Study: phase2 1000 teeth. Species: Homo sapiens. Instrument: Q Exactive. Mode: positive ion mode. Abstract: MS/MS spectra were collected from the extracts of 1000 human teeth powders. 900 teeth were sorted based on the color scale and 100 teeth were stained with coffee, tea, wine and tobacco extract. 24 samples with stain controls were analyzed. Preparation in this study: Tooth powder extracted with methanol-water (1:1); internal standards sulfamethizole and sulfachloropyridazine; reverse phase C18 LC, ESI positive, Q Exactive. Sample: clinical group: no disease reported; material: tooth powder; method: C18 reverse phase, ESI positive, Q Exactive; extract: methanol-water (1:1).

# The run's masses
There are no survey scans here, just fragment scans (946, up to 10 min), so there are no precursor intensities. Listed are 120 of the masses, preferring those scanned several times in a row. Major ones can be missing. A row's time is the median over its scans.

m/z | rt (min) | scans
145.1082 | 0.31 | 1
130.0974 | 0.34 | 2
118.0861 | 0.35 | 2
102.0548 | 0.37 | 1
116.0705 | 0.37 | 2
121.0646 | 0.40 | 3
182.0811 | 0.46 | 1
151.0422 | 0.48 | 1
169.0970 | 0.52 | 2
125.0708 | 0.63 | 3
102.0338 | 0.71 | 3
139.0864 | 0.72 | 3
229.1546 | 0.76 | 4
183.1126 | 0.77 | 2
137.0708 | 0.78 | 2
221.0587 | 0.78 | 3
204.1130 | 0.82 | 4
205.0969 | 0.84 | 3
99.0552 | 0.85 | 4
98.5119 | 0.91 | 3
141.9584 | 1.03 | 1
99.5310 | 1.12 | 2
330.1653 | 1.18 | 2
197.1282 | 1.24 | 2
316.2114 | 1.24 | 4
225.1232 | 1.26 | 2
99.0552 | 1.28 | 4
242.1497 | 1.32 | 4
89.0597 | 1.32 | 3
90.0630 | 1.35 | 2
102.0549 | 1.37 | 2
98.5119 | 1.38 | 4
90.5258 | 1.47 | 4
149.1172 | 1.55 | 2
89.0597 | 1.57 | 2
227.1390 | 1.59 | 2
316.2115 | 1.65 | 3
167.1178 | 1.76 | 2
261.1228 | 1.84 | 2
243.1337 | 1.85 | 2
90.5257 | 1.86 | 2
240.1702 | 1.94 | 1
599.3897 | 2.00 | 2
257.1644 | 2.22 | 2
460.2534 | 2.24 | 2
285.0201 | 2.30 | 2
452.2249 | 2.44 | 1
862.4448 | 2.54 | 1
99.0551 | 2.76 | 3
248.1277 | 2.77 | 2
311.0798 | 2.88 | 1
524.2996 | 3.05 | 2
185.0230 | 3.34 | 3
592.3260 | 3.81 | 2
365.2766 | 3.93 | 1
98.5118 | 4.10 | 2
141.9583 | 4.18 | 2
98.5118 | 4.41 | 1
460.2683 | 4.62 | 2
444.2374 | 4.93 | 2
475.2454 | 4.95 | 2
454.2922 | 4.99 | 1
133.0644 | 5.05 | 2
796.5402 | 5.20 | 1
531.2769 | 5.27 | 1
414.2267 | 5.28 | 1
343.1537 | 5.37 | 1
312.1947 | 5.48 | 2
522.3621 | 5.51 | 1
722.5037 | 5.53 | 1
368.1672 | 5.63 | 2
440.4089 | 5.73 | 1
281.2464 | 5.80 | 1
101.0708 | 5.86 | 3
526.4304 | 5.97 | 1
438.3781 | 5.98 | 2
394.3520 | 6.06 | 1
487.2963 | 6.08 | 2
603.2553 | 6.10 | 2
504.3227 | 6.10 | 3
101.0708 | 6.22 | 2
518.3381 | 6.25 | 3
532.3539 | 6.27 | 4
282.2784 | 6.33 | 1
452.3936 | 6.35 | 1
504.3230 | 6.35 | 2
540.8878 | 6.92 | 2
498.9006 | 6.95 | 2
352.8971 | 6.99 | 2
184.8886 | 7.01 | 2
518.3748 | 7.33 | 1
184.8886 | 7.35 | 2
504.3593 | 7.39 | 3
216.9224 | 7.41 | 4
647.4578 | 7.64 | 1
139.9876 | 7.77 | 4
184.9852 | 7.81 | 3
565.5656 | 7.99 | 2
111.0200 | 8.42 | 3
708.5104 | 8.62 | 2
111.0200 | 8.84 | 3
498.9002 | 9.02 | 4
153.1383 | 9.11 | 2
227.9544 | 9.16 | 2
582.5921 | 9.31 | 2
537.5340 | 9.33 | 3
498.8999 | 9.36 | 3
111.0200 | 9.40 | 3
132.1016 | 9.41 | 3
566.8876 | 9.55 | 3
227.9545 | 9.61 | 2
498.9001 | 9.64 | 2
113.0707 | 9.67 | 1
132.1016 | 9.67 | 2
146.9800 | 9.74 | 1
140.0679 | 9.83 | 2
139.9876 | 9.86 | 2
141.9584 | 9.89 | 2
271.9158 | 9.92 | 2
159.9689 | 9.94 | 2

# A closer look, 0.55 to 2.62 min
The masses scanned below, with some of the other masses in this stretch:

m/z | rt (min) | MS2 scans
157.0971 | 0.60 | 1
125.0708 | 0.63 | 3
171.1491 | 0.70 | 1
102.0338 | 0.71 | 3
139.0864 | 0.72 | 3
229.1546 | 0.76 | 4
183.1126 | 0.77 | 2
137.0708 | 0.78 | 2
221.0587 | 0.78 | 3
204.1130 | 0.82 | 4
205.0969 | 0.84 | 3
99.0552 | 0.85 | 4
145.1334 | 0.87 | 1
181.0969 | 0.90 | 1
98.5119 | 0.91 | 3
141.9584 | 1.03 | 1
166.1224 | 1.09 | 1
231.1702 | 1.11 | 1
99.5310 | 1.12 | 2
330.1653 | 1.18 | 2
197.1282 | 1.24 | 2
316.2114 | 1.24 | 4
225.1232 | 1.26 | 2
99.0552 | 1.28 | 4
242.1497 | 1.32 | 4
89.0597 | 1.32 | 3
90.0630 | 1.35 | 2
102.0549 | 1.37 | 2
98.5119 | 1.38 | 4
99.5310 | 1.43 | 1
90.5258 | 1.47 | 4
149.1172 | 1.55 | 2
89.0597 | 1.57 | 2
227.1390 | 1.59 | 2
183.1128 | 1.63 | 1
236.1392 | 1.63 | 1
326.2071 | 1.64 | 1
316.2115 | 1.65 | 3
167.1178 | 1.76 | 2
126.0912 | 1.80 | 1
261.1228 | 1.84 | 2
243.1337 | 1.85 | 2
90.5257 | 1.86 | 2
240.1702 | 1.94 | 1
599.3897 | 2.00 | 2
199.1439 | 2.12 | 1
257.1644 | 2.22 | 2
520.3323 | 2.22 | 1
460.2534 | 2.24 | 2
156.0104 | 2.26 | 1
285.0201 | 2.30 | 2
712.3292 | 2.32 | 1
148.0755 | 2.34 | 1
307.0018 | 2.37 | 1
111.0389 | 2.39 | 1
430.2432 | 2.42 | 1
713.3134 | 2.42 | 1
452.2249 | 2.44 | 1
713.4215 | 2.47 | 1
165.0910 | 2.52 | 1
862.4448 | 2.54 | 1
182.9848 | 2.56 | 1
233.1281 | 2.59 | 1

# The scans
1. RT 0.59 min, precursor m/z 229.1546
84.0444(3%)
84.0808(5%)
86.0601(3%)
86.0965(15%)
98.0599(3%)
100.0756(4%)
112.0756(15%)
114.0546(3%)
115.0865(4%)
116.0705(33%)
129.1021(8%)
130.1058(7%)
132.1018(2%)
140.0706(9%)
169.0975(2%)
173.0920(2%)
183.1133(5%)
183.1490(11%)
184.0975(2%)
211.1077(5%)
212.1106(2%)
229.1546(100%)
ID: Likely formula C11H20N2O3 ([M+H]+, ion C11H21N2O3+).
Structure candidates for C11H20N2O3 [M+H]+, most likely first:
- 0.05 Leucylproline, CC(C)CC(N)C(=O)N1CCCC1C(=O)O
- 0.04 Pro-ile, CCC(C)C(NC(=O)C1CCCN1)C(=O)O
- 0.04 H-Ile-Pro-OH, CCC(C)C(N)C(=O)N1CCCC1C(=O)O
- 0.87 none of these
Assigned peaks:
- m/z 84.0444 C4H6NO+
- m/z 84.0808 C5H10N+
- m/z 86.0601 C4H8NO+
- m/z 86.0965 C5H12N+
- m/z 98.0599 C5H8NO+
- m/z 100.0756 C5H10NO+
- m/z 112.0756 C6H10NO+
- m/z 114.0546 C5H8NO2+
- m/z 115.0865 C5H11N2O+
- m/z 116.0705 C5H10NO2+
- m/z 129.1021 C6H13N2O+
- m/z 132.1018 C6H14NO2+
- m/z 140.0706 C7H10NO2+
- m/z 169.0975 C8H13N2O2+
- m/z 173.0920 C7H13N2O3+
- m/z 183.1133 C9H15N2O2+
- m/z 183.1490 C10H19N2O+
- m/z 184.0975 C9H14NO3+
- m/z 229.1546 C11H21N2O3+ precursor

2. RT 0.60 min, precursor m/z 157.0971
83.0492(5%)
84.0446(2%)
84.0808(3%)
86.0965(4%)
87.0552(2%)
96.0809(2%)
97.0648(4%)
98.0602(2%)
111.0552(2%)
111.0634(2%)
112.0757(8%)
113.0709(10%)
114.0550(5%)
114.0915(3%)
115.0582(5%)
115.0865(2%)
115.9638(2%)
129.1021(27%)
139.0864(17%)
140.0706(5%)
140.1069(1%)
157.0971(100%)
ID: Ion formula C7H13N2O2+; adduct and structure open.
Assigned peaks:
- m/z 83.0492 C5H7O+
- m/z 84.0446 C4H6NO+
- m/z 84.0808 C5H10N+
- m/z 86.0965 C5H12N+
- m/z 87.0552 C3H7N2O+
- m/z 96.0809 C6H10N+
- m/z 97.0648 C6H9O+
- m/z 98.0602 C5H8NO+
- m/z 111.0552 C5H7N2O+
- m/z 112.0757 C6H10NO+
- m/z 113.0709 C5H9N2O+
- m/z 114.0550 C5H8NO2+
- m/z 114.0915 C6H12NO+
- m/z 115.0865 C5H11N2O+
- m/z 129.1021 C6H13N2O+
- m/z 139.0864 C7H11N2O+
- m/z 140.0706 C7H10NO2+
- m/z 157.0971 C7H13N2O2+ precursor

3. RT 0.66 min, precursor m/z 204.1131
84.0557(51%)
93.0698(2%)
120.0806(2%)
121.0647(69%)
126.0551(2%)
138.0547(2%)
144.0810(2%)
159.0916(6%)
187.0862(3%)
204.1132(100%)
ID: Likely formula C11H13N3O ([M+H]+, ion C11H14N3O+).
Assigned peaks:
- m/z 84.0557 C3H6N3+
- m/z 121.0647 C8H9O+
- m/z 159.0916 C10H11N2+
- m/z 187.0862 C11H11N2O+
- m/z 204.1132 C11H14N3O+ precursor

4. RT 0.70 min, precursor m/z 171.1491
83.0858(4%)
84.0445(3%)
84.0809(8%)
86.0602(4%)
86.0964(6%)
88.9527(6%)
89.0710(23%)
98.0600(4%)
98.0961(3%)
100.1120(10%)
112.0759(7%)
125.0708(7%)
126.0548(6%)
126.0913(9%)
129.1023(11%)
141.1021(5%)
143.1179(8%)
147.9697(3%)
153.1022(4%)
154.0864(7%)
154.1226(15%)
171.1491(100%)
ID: Likely formula C9H18N2O ([M+H]+, ion C9H19N2O+).
Assigned peaks:
- m/z 83.0858 C6H11+
- m/z 84.0445 C4H6NO+
- m/z 84.0809 C5H10N+
- m/z 86.0602 C4H8NO+
- m/z 86.0964 C5H12N+
- m/z 89.0710 C3H9N2O+
- m/z 98.0600 C5H8NO+
- m/z 98.0961 C6H12N+
- m/z 100.1120 C6H14N+
- m/z 112.0759 C6H10NO+
- m/z 126.0913 C7H12NO+
- m/z 129.1023 C6H13N2O+
- m/z 141.1021 C7H13N2O+
- m/z 143.1179 C7H15N2O+
- m/z 154.1226 C9H16NO+
- m/z 171.1491 C9H19N2O+ precursor

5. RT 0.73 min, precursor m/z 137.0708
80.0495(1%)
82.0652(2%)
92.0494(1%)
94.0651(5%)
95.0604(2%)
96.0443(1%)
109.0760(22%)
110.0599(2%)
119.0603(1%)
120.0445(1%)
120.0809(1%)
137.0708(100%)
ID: Ion formula C7H9N2O+; adduct and structure open.
Assigned peaks:
- m/z 80.0495 C5H6N+
- m/z 82.0652 C5H8N+
- m/z 94.0651 C6H8N+
- m/z 95.0604 C5H7N2+
- m/z 96.0443 C5H6NO+
- m/z 109.0760 C6H9N2+
- m/z 110.0599 C6H8NO+
- m/z 120.0445 C7H6NO+
- m/z 137.0708 C7H9N2O+ precursor

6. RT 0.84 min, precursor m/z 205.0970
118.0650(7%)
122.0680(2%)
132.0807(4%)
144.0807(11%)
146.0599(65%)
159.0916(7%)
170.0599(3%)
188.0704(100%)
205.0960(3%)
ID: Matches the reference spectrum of Tryptophan. Formula C11H12N2O2, ion [M+H]+, structure NC(Cc1c[nH]c2ccccc12)C(=O)O. The spectrum does not separate it from O=C(O)CNCc1c[nH]c2ccccc12.
Assigned peaks:
- m/z 118.0650 C8H8N+
- m/z 132.0807 C9H10N+
- m/z 144.0807 C10H10N+
- m/z 146.0599 C9H8NO+
- m/z 159.0916 C10H11N2+
- m/z 170.0599 C11H8NO+
- m/z 188.0704 C11H10NO2+
- m/z 205.0960 C11H13N2O2+ precursor

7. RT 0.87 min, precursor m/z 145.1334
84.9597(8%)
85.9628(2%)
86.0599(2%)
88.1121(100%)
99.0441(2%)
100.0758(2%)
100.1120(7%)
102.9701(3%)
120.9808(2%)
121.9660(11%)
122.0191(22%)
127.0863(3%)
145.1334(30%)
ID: Likely formula C7H16N2O ([M+H]+, ion C7H17N2O+).
Structure candidates for C7H16N2O [M+H]+, most likely first:
- 0.04 2-amino-N-(3-methylbutyl)acetamide, CC(C)CCNC(=O)CN (in silico)
- 0.04 2-amino-N-(2-methylbutyl)acetamide, CCC(C)CNC(=O)CN (in silico)
- 0.03 2-amino-N-pentylacetamide, CCCCCNC(=O)CN (in silico)
- 0.89 none of these
Assigned peaks:
- m/z 88.1121 C5H14N+
- m/z 100.1120 C6H14N+
- m/z 145.1334 C7H17N2O+ precursor

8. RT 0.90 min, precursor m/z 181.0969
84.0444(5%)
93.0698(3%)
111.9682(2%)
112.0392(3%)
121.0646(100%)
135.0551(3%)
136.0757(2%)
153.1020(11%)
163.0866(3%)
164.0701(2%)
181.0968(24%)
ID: Ion formula C9H13N2O2+; adduct and structure open.
Assigned peaks:
- m/z 84.0444 C4H6NO+
- m/z 121.0646 C8H9O+
- m/z 153.1020 C8H13N2O+
- m/z 181.0968 C9H13N2O2+ precursor

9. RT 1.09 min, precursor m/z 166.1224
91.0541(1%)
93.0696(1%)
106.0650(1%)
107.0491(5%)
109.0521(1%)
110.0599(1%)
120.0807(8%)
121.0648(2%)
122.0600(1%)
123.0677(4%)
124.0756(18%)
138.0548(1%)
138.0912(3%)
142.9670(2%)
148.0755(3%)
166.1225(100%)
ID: Ion formula C10H16NO+; adduct and structure open.
Assigned peaks:
- m/z 91.0541 C7H7+
- m/z 107.0491 C7H7O+
- m/z 120.0807 C8H10N+
- m/z 121.0648 C8H9O+
- m/z 123.0677 C7H9NO+•
- m/z 124.0756 C7H10NO+
- m/z 138.0912 C8H12NO+
- m/z 166.1225 C10H16NO+ precursor

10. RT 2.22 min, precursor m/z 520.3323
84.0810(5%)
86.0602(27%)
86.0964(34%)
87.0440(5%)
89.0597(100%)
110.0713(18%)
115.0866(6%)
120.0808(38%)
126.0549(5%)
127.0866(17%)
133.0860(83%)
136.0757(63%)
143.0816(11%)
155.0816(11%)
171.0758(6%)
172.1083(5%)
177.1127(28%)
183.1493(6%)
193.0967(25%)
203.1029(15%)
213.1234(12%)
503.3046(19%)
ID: Ion formula C22H50NO12+; adduct and structure open. Class: Organooxygen compounds.
Assigned peaks:
- m/z 87.0440 C4H7O2+
- m/z 89.0597 C4H9O2+
- m/z 133.0860 C6H13O3+
- m/z 177.1127 C8H17O4+
- m/z 503.3046 C22H47O12+

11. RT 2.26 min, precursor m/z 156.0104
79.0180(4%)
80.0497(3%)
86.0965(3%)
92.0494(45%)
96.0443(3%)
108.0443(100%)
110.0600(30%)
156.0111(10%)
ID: [M+H-H2O]+ of C6H7NO3S: Sulfanilic acid, Nc1ccc(S(=O)(=O)O)cc1. Class: Benzene and substituted derivatives.
Structure candidates for C6H7NO3S [M+H-H2O]+, most likely first:
- 0.96 Sulfanilic acid, Nc1ccc(S(=O)(=O)O)cc1
- 0.04 none of these
Assigned peaks:
- m/z 92.0494 C6H6N+ from *c1ccc(N)cc1
- m/z 108.0443 C6H6NO+
- m/z 156.0111 C6H6NO2S+ precursor

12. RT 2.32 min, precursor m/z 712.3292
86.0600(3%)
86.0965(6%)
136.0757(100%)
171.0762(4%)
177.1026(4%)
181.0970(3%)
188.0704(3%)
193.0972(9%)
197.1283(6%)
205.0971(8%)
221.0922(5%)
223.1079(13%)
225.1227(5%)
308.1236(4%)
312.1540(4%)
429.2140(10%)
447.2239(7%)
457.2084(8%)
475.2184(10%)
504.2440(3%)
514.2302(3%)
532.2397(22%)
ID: Likely formula C34H45N7O10 ([M+H]+, ion C34H46N7O10+).
Structure candidates for C34H45N7O10 [M+H]+, most likely first:
- 0.11 CC(C)CC(NC(=O)C1CCC(=O)N1)C(=O)NC(CO)C(=O)NC(Cc1ccc(O)cc1)C(=O)NCC(=O)NC(Cc1ccc(O)cc1)C(N)=O (in silico)
- 0.03 CCC(C)C(NC(=O)C1CCC(=O)N1)C(=O)NC(CO)C(=O)NC(Cc1ccc(O)cc1)C(=O)NCC(=O)NC(Cc1ccc(O)cc1)C(N)=O (in silico)
- 0.86 none of these
Assigned peaks:
- m/z 86.0965 C5H12N+
- m/z 136.0757 C8H10NO+
- m/z 193.0972 C10H13N2O2+
- m/z 197.1283 C10H17N2O2+
- m/z 205.0971 C11H13N2O2+
- m/z 221.0922 C11H13N2O3+
- m/z 223.1079 C11H15N2O3+
- m/z 225.1227 C11H17N2O3+
- m/z 308.1236 C14H18N3O5+
- m/z 429.2140 C22H29N4O5+
- m/z 457.2084 C23H29N4O6+
- m/z 475.2184 C23H31N4O7+
- m/z 532.2397 C25H34N5O8+

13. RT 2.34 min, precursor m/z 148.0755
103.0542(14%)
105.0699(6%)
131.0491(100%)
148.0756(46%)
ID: Ion formula C9H10NO+; adduct and structure open. Class: Cinnamic acids and derivatives.
Assigned peaks:
- m/z 103.0542 C8H7+
- m/z 105.0699 C8H9+
- m/z 131.0491 C9H7O+
- m/z 148.0756 C9H10NO+ precursor

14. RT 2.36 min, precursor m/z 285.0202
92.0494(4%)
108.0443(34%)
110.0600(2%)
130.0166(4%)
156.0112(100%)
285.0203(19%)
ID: [M+H]+ of Sulfachloropyridazine (C10H9ClN4O2S); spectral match. Nc1ccc(S(=O)(=O)Nc2ccc(Cl)nn2)cc1 A positional isomer or stereoisomer could give the same spectrum.
Assigned peaks:
- m/z 92.0494 C6H6N+ from *c1ccc(N)cc1
- m/z 108.0443 C6H6NO+
- m/z 110.0600 C6H8NO+
- m/z 130.0166 C4H5ClN3+ from *Nc1ccc(Cl)nn1
- m/z 156.0112 C6H6NO2S+ from *S(=O)(=O)c1ccc(N)cc1
- m/z 285.0203 C10H10ClN4O2S+ precursor

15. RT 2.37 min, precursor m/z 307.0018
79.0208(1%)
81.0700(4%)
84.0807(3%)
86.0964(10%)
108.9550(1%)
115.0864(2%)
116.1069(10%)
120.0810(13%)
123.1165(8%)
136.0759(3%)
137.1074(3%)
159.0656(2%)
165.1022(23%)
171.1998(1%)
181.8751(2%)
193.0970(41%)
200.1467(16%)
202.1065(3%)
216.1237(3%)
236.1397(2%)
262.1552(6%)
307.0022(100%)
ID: Comes out with scan 14, and the two masses fit one molecule, C10H9ClN4O2S, as [M+H]+ there and [M+Na]+ here. The ion is then C10H9ClN4NaO2S+.

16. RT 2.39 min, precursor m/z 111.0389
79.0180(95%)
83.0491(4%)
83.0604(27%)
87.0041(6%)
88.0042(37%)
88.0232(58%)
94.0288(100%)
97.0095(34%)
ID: Not annotated.

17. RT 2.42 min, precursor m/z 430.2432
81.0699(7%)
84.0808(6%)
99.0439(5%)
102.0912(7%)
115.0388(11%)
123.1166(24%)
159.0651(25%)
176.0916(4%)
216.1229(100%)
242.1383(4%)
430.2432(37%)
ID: Ion formula C21H36NO8+; adduct and structure open. Class: Carboxylic acids and derivatives.
Assigned peaks:
- m/z 81.0699 C6H9+
- m/z 84.0808 C5H10N+
- m/z 99.0439 C5H7O2+
- m/z 102.0912 C5H12NO+
- m/z 115.0388 C5H7O3+
- m/z 123.1166 C9H15+
- m/z 159.0651 C7H11O4+
- m/z 176.0916 C7H14NO4+
- m/z 216.1229 C10H18NO4+
- m/z 242.1383 C12H20NO4+
- m/z 430.2432 C21H36NO8+ precursor

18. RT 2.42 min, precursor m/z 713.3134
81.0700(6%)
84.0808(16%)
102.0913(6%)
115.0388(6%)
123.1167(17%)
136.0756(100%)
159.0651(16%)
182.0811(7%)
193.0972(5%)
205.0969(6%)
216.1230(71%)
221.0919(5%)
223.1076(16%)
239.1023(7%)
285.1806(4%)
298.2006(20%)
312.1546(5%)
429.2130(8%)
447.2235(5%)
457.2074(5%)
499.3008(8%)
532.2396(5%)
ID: Likely formula C34H44N6O11 ([M+H]+, ion C34H45N6O11+).
Structure candidates for C34H44N6O11 [M+H]+, most likely first:
- 0.14 CC(C)CC(NC(=O)C1CCC(=O)N1)C(=O)NC(CO)C(=O)NC(Cc1ccc(O)cc1)C(=O)NCC(=O)NC(Cc1ccc(O)cc1)C(=O)O (in silico)
- 0.04 CCC(C)C(NC(=O)C1CCC(=O)N1)C(=O)NC(CO)C(=O)NC(Cc1ccc(O)cc1)C(=O)NCC(=O)NC(Cc1ccc(O)cc1)C(=O)O (in silico)
- 0.82 none of these
Assigned peaks:
- m/z 81.0700 C6H9+
- m/z 84.0808 C5H10N+
- m/z 102.0913 C5H12NO+
- m/z 115.0388 C5H7O3+
- m/z 123.1167 C9H15+
- m/z 136.0756 C8H10NO+
- m/z 159.0651 C7H11O4+
- m/z 182.0811 C9H12NO3+
- m/z 193.0972 C10H13N2O2+
- m/z 205.0969 C11H13N2O2+
- m/z 216.1230 C10H18NO4+
- m/z 221.0919 C11H13N2O3+
- m/z 223.1076 C11H15N2O3+
- m/z 239.1023 C11H15N2O4+
- m/z 285.1806 C14H25N2O4+
- m/z 298.2006 C16H28NO4+
- m/z 312.1546 C14H22N3O5+
- m/z 532.2396 C25H34N5O8+

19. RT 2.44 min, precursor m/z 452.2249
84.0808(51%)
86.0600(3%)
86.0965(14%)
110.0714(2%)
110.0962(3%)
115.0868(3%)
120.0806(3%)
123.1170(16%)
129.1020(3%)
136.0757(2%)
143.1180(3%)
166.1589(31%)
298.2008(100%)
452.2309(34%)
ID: [M+Na]+ of C21H35NO8; best candidate, uncertain: COC(=O)CCC(=O)OCCN1C(C)(C)CC(OC(=O)CCC(=O)OC)CC1(C)C.
Structure candidates for C21H35NO8 [M+Na]+, most likely first:
- 0.51 COC(=O)CCC(=O)OCCN1C(C)(C)CC(OC(=O)CCC(=O)OC)CC1(C)C
- 0.49 none of these
Assigned peaks:
- m/z 84.0808 C5H10N+
- m/z 86.0965 C5H12N+
- m/z 123.1170 C9H15+
- m/z 166.1589 C11H20N+
- m/z 298.2008 C16H28NO4+

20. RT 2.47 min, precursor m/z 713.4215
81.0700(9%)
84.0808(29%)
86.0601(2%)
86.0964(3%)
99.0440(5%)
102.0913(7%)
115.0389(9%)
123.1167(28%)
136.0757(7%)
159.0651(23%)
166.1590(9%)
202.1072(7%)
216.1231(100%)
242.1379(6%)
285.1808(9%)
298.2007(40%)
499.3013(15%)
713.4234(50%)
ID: Ion formula probably C36H61N2O12+.
Assigned peaks:
- m/z 81.0700 C6H9+
- m/z 84.0808 C5H10N+
- m/z 99.0440 C5H7O2+
- m/z 102.0913 C5H12NO+
- m/z 115.0389 C5H7O3+
- m/z 123.1167 C9H15+
- m/z 136.0757 C8H10NO+
- m/z 159.0651 C7H11O4+
- m/z 166.1590 C11H20N+
- m/z 202.1072 C9H16NO4+
- m/z 216.1231 C10H18NO4+
- m/z 242.1379 C12H20NO4+
- m/z 285.1808 C14H25N2O4+
- m/z 298.2007 C16H28NO4+
- m/z 499.3013 C25H43N2O8+
- m/z 713.4234 C36H61N2O12+ precursor

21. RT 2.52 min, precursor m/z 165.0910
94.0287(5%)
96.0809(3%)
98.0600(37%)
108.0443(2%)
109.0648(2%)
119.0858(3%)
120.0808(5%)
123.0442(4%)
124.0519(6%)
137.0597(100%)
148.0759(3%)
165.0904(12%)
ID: Ion formula C10H13O2+; adduct and structure open.
Structure candidates for C10H12O2 [M+H]+, most likely first:
- 0.24 2-methyl-5-prop-2-enylbenzene-1,4-diol, C=CCc1cc(O)c(C)cc1O
- 0.07 Thymoquinone, CC1=CC(=O)C(C(C)C)=CC1=O
- 0.03 2-Allyl-4-methoxyphenol, C=CCc1cc(OC)ccc1O
- 0.66 none of these
Assigned peaks:
- m/z 137.0597 C8H9O2+
- m/z 165.0904 C10H13O2+ precursor

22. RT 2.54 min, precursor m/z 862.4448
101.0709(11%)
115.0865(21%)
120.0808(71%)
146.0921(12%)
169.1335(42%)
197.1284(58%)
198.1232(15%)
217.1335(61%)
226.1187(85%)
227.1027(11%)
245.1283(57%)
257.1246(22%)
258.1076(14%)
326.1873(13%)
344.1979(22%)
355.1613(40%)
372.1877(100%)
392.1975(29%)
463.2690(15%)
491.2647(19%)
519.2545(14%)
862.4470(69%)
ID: Likely formula C43H59N9O10 ([M+H]+, ion C43H60N9O10+).
Structure candidates for C43H59N9O10 [M+H]+, most likely first:
- 0.21 CC(C)C(N)C(=O)N1CCCC1C(=O)NC(Cc1ccccc1)C(=O)NC(Cc1ccccc1)C(=O)N1CCCC1C(=O)NC(CCC(N)=O)C(=O)NC(CCC(N)=O)C(=O)O (in silico)
- 0.79 none of these
Assigned peaks:
- m/z 101.0709 C4H9N2O+
- m/z 115.0865 C5H11N2O+
- m/z 120.0808 C8H10N+
- m/z 146.0921 C5H12N3O2+
- m/z 169.1335 C9H17N2O+
- m/z 197.1284 C10H17N2O2+
- m/z 198.1232 C9H16N3O2+
- m/z 217.1335 C13H17N2O+
- m/z 226.1187 C10H16N3O3+
- m/z 227.1027 C10H15N2O4+
- m/z 245.1283 C14H17N2O2+
- m/z 258.1076 C10H16N3O5+
- m/z 862.4470 C43H60N9O10+ precursor

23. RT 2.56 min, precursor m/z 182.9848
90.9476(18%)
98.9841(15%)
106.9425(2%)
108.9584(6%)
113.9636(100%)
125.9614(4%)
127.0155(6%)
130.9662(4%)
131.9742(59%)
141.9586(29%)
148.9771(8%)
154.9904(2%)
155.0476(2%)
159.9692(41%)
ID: Reads as inorganic or metal-containing ion.

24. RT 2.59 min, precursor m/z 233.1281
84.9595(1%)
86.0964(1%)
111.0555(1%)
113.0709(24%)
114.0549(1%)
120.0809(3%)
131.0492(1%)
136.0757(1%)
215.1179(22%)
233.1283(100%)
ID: Likely formula C13H16N2O2 ([M+H]+, ion C13H17N2O2+).
Assigned peaks:
- m/z 113.0709 C5H9N2O+
- m/z 120.0809 C8H10N+
- m/z 215.1179 C13H15N2O+
- m/z 233.1283 C13H17N2O2+ precursor

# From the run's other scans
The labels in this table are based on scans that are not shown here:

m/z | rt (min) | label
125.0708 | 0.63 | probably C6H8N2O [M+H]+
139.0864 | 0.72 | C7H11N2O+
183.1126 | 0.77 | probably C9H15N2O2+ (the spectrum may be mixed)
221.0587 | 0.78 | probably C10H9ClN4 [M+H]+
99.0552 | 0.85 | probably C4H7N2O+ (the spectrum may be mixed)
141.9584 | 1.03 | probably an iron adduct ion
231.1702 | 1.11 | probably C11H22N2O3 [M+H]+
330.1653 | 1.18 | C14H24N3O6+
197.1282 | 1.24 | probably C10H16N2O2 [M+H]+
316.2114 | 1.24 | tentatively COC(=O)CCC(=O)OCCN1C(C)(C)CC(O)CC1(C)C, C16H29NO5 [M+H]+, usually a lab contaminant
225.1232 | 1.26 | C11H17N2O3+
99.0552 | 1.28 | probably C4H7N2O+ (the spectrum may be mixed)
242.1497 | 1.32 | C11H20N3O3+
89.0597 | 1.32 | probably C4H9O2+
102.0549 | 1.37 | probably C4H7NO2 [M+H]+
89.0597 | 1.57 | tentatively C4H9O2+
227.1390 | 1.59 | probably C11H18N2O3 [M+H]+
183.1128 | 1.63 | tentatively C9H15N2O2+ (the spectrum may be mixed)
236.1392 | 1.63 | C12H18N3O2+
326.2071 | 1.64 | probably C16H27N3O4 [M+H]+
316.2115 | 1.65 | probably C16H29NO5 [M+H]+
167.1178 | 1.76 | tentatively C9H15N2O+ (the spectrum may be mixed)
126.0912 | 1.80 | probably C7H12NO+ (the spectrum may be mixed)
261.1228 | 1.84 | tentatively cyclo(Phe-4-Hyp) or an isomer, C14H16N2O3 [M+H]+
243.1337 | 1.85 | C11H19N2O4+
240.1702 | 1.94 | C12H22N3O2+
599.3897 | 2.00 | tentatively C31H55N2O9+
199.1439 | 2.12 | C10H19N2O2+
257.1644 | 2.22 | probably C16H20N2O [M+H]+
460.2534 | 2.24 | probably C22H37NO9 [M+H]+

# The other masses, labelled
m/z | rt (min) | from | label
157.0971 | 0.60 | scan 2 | C7H13N2O2+
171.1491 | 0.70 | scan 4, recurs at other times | probably C9H18N2O [M+H]+ (perhaps background, or a peak's tail)
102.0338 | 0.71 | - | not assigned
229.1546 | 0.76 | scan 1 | probably C11H20N2O3 [M+H]+
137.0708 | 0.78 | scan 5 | C7H9N2O+
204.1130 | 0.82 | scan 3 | probably C11H13N3O [M+H]+
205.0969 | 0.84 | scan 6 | putatively Tryptophan or an isomer, C11H12N2O2 [M+H]+
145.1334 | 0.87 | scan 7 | probably C7H16N2O [M+H]+
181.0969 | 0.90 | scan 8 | C9H13N2O2+
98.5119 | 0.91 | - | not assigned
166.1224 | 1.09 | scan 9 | C10H16NO+
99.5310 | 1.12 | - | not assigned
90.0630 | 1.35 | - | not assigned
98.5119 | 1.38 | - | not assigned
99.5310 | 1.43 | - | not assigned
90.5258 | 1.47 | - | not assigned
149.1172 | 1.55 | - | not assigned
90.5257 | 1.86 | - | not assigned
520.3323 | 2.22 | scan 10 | C22H50NO12+
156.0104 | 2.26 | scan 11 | Sulfanilic acid, C6H7NO3S [M+H-H2O]+, usually a lab contaminant
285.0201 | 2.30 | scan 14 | putatively Sulfachloropyridazine, C10H9ClN4O2S [M+H]+, often an added standard
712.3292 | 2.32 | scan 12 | probably C34H45N7O10 [M+H]+
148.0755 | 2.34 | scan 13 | C9H10NO+
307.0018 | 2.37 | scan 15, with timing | probably [M+Na]+ of the molecule that gives 285.0201 (putatively Sulfachloropyridazine), often an added standard
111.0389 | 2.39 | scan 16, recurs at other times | not assigned (perhaps background, or a peak's tail)
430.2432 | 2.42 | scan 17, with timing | probably [M+H]+ of the molecule that gives 452.2249 (C21H35NO8), usually a lab contaminant
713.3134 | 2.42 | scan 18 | probably C34H44N6O11 [M+H]+
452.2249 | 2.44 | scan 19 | tentatively COC(=O)CCC(=O)OCCN1C(C)(C)CC(OC(=O)CCC(=O)OC)CC1(C)C, C21H35NO8 [M+Na]+, usually a lab contaminant
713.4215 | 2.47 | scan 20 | tentatively C36H61N2O12+
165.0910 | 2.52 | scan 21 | C10H13O2+
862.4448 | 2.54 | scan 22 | probably C43H59N9O10 [M+H]+
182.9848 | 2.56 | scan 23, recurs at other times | probably an inorganic or metal-containing ion (perhaps background, or a peak's tail)
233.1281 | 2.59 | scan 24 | probably C13H16N2O2 [M+H]+

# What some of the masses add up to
- At 2.30 min, 2 masses probably come from one molecule, putatively Sulfachloropyridazine (C10H9ClN4O2S), often an added standard: 285.0201 [M+H]+ and 307.0018 [M+Na]+.
- At 2.44 min, 2 masses probably come from one molecule, tentatively COC(=O)CCC(=O)OCCN1C(C)(C)CC(OC(=O)CCC(=O)OC)CC1(C)C (C21H35NO8), usually a lab contaminant: 452.2249 [M+Na]+ and 430.2432 [M+H]+.